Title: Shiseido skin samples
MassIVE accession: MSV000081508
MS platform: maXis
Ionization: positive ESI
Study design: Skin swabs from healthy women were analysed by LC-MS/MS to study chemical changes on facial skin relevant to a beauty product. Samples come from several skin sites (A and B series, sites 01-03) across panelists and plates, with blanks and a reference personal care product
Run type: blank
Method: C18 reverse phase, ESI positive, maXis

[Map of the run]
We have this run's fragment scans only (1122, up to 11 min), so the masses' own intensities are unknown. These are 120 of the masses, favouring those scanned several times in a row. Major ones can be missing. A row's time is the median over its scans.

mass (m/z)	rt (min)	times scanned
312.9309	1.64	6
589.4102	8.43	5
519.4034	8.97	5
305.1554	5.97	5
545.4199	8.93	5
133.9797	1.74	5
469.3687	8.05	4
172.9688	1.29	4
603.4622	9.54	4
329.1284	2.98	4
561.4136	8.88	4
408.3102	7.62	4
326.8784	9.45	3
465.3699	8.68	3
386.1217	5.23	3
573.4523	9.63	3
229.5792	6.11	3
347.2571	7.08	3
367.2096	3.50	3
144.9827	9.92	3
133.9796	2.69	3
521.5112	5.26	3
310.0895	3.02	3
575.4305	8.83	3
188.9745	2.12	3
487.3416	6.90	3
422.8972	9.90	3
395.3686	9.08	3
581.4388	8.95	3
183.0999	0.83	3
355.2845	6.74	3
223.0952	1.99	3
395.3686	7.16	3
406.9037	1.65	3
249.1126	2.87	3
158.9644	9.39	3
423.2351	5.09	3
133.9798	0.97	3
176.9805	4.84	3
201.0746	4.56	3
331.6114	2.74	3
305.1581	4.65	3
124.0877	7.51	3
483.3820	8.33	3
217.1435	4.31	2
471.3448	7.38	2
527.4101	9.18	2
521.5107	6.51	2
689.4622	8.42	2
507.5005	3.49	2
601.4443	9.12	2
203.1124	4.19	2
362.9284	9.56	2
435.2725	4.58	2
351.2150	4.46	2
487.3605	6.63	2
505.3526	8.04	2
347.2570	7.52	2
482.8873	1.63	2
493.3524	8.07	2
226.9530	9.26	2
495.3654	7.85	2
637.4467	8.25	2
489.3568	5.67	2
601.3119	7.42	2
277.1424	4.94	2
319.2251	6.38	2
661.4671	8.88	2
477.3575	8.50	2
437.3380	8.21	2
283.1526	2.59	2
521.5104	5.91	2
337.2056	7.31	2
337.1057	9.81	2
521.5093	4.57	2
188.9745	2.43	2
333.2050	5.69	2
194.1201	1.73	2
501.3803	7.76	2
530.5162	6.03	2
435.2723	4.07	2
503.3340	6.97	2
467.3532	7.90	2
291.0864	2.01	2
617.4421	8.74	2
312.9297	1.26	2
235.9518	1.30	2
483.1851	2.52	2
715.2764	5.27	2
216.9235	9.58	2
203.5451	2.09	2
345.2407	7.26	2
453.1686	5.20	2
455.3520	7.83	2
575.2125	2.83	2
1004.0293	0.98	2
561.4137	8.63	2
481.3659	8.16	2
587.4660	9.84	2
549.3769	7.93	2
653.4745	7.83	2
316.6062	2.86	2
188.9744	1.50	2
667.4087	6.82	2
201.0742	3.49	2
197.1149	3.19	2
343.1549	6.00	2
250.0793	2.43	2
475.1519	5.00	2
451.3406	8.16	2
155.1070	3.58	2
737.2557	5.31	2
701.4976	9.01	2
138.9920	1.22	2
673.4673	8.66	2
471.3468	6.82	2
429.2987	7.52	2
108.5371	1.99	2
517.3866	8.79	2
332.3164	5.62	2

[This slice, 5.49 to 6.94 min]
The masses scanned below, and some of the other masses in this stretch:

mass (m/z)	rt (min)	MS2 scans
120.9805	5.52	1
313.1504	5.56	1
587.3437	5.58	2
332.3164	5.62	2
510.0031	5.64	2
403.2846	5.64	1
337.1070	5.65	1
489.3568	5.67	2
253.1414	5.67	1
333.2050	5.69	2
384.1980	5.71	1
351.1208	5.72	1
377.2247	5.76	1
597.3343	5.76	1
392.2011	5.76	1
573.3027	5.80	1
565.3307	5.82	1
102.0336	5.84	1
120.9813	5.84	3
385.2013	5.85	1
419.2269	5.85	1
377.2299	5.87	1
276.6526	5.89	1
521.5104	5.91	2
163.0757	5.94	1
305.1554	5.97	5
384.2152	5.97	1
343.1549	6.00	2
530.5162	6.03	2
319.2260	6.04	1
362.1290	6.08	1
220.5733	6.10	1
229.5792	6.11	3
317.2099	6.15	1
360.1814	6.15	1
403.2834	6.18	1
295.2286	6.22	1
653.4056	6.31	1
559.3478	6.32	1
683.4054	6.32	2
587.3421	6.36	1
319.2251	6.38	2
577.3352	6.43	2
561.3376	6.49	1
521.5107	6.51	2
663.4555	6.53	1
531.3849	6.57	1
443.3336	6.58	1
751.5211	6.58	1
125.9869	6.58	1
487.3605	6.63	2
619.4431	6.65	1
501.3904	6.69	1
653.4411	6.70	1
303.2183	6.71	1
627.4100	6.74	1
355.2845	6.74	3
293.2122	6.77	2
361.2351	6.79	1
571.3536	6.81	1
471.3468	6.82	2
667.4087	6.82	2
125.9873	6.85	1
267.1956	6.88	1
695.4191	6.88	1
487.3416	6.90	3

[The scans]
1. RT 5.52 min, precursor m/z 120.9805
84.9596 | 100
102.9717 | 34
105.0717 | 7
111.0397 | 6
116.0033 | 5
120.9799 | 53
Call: Reads as inorganic or metal-containing ion. This scan alone may not settle the call.

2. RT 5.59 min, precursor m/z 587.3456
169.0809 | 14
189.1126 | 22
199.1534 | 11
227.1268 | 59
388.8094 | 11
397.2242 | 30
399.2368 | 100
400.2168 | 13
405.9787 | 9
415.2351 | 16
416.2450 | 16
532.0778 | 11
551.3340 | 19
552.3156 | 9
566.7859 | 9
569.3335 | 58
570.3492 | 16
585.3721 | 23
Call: Best ion formula, uncertain: C30H51O11+.
Fragment ions:
  569.3335 = C30H49O10+
  415.2351 = C21H35O8+
  399.2368 = C21H35O7+
  397.2242 = C21H33O7+
  227.1268 = C12H19O4+
  189.1126 = C9H17O4+

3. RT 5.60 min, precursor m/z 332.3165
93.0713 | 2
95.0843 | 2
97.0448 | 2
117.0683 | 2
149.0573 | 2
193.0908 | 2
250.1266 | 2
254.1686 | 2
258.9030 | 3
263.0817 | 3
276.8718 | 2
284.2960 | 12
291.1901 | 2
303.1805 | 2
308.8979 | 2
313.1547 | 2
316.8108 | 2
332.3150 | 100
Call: Best ion formula, uncertain: C19H42NO3+.

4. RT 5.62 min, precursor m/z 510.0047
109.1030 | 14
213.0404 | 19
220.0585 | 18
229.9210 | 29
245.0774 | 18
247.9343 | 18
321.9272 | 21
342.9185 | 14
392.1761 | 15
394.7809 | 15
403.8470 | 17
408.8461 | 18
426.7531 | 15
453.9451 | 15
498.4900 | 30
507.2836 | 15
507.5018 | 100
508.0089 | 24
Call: Mass differences fit C4H8 to 453.9451. Fragments with one fitting formula: 109.1030 C8H13+.

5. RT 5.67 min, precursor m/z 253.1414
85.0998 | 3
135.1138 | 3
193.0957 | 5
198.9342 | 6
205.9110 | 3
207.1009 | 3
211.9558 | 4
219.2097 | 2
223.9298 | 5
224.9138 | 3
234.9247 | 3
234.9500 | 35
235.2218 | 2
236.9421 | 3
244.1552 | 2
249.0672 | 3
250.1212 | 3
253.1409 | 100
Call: Composition C12H22NaO4+; not identified further. This ion alone may not settle the call.

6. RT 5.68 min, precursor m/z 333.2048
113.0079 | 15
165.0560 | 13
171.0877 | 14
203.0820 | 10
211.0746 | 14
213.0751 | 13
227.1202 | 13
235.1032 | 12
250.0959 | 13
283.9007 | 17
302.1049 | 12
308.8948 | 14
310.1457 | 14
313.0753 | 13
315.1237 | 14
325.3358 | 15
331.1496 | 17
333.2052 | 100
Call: Best ion formula, uncertain: C18H30NaO4+. This ion alone may not settle the call. Some main peaks are unassigned, so the spectrum may be mixed.

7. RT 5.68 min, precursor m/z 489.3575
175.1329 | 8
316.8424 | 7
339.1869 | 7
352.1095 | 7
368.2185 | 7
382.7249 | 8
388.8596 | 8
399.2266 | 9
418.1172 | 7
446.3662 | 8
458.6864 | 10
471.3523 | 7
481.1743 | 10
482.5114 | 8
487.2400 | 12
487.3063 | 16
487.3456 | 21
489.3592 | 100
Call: Best ion formula, uncertain: C30H49O5+.

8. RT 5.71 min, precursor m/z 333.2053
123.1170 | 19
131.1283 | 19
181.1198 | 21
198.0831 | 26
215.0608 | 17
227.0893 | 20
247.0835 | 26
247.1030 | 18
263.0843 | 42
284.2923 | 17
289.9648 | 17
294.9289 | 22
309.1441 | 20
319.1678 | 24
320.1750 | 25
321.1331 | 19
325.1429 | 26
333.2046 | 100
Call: Best ion formula, uncertain: C18H30NaO4+. This ion alone may not settle the call. Some main peaks are unassigned, so the spectrum may be mixed.

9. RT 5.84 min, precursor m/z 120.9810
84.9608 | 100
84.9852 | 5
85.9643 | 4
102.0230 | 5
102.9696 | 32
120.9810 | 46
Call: Reads as inorganic or metal-containing ion. This scan alone may not settle the call.

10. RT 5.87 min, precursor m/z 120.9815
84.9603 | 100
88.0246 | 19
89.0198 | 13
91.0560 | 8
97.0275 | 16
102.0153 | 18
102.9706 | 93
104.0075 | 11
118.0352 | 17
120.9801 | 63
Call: Reads as inorganic or metal-containing ion. This scan alone may not settle the call.

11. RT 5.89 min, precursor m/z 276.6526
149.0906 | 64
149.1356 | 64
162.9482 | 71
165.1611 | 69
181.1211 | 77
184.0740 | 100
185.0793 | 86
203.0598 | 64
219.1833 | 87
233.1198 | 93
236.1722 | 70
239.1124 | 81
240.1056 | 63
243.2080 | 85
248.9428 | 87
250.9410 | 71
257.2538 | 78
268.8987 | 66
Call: Unknown.

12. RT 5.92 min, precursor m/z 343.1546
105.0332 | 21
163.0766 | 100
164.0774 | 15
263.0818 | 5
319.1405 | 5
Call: [M+H]+ of C20H22O5; a weak lead is Di(propylene glycol) dibenzoate, CC(COCC(C)OC(=O)c1ccccc1)OC(=O)c1ccccc1 or something close to it. This scan alone may not settle the call.
Structure candidates for C20H22O5 [M+H]+, most likely first:
  Di(propylene glycol) dibenzoate, CC(COCC(C)OC(=O)c1ccccc1)OC(=O)c1ccccc1 28%
  2-(2-benzoyloxypropoxy)propyl benzoate, CC(COC(=O)c1ccccc1)OCC(C)OC(=O)c1ccccc1 4%
  3-(3-benzoyloxypropoxy)propyl benzoate, O=C(OCCCOCCCOC(=O)c1ccccc1)c1ccccc1 4%
  other 64%
Fragment ions:
  163.0766 = C10H11O2+
  105.0332 = C7H5O+

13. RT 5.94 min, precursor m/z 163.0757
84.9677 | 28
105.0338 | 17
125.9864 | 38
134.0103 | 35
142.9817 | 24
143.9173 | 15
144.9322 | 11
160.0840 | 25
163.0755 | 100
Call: Best ion formula, uncertain: C10H11O2+. This scan alone may not settle the call. Some main peaks are unassigned, so the spectrum may be mixed.

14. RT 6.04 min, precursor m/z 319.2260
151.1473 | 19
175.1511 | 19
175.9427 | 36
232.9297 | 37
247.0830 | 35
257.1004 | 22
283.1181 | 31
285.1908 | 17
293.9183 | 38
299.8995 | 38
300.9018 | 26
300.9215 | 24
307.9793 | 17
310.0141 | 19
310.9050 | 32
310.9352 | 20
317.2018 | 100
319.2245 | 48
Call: Best ion formula, uncertain: C20H31O3+. This scan alone may not settle the call. Some main peaks are unassigned, so the spectrum may be mixed.

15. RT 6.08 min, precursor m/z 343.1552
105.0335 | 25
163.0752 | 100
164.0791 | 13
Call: [M+H]+ of C20H22O5; best candidate, uncertain: Di(propylene glycol) dibenzoate, CC(COCC(C)OC(=O)c1ccccc1)OC(=O)c1ccccc1. Likely class: Benzene and substituted derivatives.
Structure candidates for C20H22O5 [M+H]+, most likely first:
  Di(propylene glycol) dibenzoate, CC(COCC(C)OC(=O)c1ccccc1)OC(=O)c1ccccc1 61%
  2-(2-benzoyloxypropoxy)propyl benzoate, CC(COC(=O)c1ccccc1)OCC(C)OC(=O)c1ccccc1 11%
  3-(3-benzoyloxypropoxy)propyl benzoate, O=C(OCCCOCCCOC(=O)c1ccccc1)c1ccccc1 10%
  2-(1-benzoyloxypropan-2-yloxy)propyl benzoate, CC(COC(=O)c1ccccc1)OC(C)COC(=O)c1ccccc1 9%
  other 9%
Fragment ions:
  163.0752 = C10H11O2+
  105.0335 = C7H5O+

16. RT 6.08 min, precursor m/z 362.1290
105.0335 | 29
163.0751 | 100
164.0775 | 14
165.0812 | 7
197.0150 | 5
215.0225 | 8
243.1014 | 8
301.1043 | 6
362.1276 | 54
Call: Unknown.

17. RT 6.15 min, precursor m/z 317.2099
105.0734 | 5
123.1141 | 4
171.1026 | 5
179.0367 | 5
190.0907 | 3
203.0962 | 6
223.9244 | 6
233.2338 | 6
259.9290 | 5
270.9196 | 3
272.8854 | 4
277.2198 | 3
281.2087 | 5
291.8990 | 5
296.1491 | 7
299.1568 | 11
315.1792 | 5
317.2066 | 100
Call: Best ion formula, uncertain: C18H30NaO3+. This ion alone may not settle the call.

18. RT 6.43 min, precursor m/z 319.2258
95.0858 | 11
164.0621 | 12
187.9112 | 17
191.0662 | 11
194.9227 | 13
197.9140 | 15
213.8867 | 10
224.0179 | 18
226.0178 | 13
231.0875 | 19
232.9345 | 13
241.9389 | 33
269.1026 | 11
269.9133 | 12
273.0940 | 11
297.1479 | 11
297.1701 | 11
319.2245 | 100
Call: Best ion formula, uncertain: C18H32NaO3+. This ion alone may not settle the call. Some main peaks are unassigned, so the spectrum may be mixed.

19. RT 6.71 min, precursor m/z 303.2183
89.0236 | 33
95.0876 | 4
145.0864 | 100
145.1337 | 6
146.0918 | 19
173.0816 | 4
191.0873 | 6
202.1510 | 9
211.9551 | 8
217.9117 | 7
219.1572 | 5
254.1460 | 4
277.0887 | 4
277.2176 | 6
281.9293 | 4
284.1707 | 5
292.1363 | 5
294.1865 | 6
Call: [M+H]+ of C16H30O5; best candidate, uncertain: dibutyl 2-butoxybutanedioate, CCCCOC(=O)CC(OCCCC)C(=O)OCCCC. This scan alone may not settle the call.
Structure candidates for C16H30O5 [M+H]+, most likely first:
  dibutyl 2-butoxybutanedioate, CCCCOC(=O)CC(OCCCC)C(=O)OCCCC 63%
  other 37%
Fragment ions:
  219.1572 = C11H23O4+
  173.0816 = C8H13O4+
  145.0864 = C7H13O3+
  89.0236 = C3H5O3+

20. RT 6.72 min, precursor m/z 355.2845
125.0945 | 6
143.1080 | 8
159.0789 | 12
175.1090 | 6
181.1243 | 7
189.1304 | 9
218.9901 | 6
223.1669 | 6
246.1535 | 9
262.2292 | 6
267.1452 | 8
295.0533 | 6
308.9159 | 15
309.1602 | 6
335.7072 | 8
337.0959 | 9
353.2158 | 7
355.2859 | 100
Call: Best ion formula, uncertain: C21H39O4+. This scan alone may not settle the call.

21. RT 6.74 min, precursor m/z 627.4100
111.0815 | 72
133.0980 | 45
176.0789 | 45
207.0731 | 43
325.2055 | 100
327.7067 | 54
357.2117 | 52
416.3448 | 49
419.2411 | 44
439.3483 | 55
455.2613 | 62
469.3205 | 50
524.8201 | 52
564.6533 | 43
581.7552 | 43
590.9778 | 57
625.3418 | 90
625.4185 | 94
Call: Appears at about the same time as scan 19, and the two masses fit one molecule, C16H30O5, as [M+H]+ there and [2M+Na]+ here. So this ion is probably C32H60NaO10+.

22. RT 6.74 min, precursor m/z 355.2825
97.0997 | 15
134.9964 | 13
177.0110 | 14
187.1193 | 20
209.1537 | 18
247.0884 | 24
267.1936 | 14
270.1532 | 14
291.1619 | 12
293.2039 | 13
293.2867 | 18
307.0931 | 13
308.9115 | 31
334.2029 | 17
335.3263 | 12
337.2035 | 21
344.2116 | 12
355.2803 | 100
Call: Best ion formula, uncertain: C21H39O4+. This scan alone may not settle the call. Some main peaks are unassigned, so the spectrum may be mixed.

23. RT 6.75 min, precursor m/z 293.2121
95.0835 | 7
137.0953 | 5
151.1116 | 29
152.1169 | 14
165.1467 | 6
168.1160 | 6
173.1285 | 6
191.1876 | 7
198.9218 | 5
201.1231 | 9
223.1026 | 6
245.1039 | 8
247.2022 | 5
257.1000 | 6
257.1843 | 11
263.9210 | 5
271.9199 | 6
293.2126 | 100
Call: Best ion formula, uncertain: C18H29O3+.

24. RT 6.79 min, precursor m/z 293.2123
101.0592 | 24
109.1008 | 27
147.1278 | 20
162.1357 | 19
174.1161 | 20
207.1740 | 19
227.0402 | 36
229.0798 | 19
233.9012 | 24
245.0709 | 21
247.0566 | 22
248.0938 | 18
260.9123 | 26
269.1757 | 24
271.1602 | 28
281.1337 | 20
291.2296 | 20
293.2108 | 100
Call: Best ion formula, uncertain: C18H29O3+. This scan alone may not settle the call. Some main peaks are unassigned, so the spectrum may be mixed.

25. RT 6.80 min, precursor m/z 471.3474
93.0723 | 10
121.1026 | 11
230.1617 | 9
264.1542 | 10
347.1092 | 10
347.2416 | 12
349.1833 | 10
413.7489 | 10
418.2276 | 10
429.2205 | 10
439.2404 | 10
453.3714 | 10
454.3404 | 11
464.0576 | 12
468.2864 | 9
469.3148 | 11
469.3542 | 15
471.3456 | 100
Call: Best ion formula, uncertain: C30H47O4+. This scan alone may not settle the call.

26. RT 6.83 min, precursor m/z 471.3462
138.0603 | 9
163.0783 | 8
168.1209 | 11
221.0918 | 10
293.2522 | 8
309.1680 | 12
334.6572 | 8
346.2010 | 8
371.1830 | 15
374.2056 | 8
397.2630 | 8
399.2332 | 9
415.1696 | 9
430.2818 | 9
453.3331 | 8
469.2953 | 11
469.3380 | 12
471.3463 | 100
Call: Best ion formula, uncertain: C30H47O4+.

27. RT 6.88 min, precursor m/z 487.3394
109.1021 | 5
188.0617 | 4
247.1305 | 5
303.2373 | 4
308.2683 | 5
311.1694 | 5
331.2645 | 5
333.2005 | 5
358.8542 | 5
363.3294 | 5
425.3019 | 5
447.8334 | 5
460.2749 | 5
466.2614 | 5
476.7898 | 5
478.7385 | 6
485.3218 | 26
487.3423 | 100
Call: Fragments with one fitting formula: 109.1021 C8H13+.

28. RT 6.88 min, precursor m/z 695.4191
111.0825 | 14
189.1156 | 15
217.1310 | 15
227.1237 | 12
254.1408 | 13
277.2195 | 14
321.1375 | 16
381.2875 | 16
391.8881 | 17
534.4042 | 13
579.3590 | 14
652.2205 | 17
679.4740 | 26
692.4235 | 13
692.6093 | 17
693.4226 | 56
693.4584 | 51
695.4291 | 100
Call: Unassigned.

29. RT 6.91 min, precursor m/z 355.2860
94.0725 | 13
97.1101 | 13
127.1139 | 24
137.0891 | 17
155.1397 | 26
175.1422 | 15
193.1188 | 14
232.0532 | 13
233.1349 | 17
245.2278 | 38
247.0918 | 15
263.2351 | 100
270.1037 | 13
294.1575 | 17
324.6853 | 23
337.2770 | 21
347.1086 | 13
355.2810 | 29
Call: Best ion formula, uncertain: C21H39O4+. Some main peaks are unassigned, so the spectrum may be mixed.

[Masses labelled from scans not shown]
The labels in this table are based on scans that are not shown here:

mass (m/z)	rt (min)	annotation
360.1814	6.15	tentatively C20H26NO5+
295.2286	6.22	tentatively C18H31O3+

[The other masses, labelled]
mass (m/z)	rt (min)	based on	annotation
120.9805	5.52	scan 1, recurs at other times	probably an inorganic or metal-containing ion (perhaps background, or a peak's tail)
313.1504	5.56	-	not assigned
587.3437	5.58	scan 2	tentatively C30H51O11+
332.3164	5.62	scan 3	tentatively C19H42NO3+
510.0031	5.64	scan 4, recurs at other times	not assigned (perhaps background, or a peak's tail)
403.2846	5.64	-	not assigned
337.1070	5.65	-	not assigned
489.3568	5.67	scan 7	tentatively C30H49O5+
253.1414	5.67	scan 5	probably C12H22NaO4+
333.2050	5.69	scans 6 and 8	tentatively C18H30NaO4+ (the spectrum may be mixed)
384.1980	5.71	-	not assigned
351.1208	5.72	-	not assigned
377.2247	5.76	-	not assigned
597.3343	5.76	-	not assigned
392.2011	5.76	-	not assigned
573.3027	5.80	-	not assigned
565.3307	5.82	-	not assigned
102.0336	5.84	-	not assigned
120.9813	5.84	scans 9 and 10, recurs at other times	probably an inorganic or metal-containing ion (perhaps background, or a peak's tail)
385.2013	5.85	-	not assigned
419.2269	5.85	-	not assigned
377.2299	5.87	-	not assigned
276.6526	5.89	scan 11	not assigned
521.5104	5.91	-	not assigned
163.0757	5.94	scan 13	tentatively C10H11O2+ (the spectrum may be mixed)
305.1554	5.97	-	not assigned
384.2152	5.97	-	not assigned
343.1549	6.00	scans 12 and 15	tentatively Di(propylene glycol) dibenzoate or an isomer, C20H22O5 [M+H]+, usually a lab contaminant
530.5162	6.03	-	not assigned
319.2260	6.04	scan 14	tentatively C20H31O3+ (the spectrum may be mixed)
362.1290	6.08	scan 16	not assigned
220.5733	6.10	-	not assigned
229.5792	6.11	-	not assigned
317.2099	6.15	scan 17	tentatively C18H30NaO3+
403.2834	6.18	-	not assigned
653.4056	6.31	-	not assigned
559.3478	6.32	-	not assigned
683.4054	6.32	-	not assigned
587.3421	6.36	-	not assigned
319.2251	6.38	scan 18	tentatively C18H32NaO3+ (the spectrum may be mixed)
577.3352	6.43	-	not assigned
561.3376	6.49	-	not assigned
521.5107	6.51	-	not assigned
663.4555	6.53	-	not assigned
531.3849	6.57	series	probably an ethoxylated polymer, in a series 44.026 Da apart in neutral mass
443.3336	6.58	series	probably an ethoxylated polymer, in a series 44.026 Da apart in neutral mass
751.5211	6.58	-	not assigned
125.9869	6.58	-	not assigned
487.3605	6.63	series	probably an ethoxylated polymer, in a series 44.026 Da apart in neutral mass
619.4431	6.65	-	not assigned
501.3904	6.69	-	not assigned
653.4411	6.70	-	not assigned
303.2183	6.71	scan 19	tentatively dibutyl 2-butoxybutanedioate, C16H30O5 [M+H]+, usually a lab contaminant
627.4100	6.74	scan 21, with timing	probably [2M+Na]+ of the molecule that gives 303.2183 (tentatively dibutyl 2-butoxybutanedioate), usually a lab contaminant
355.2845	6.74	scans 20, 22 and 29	tentatively C21H39O4+, in a PEG-type series, so probably a contaminant
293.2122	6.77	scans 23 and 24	tentatively C18H29O3+
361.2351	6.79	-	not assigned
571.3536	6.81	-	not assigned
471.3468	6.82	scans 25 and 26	tentatively C30H47O4+
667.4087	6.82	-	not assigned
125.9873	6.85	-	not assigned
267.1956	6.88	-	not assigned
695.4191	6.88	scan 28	not assigned
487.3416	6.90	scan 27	not assigned

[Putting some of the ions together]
- At 6.71 min, 2 masses probably come from one molecule, tentatively dibutyl 2-butoxybutanedioate (C16H30O5), usually a lab contaminant: 303.2183 [M+H]+ and 627.4100 [2M+Na]+.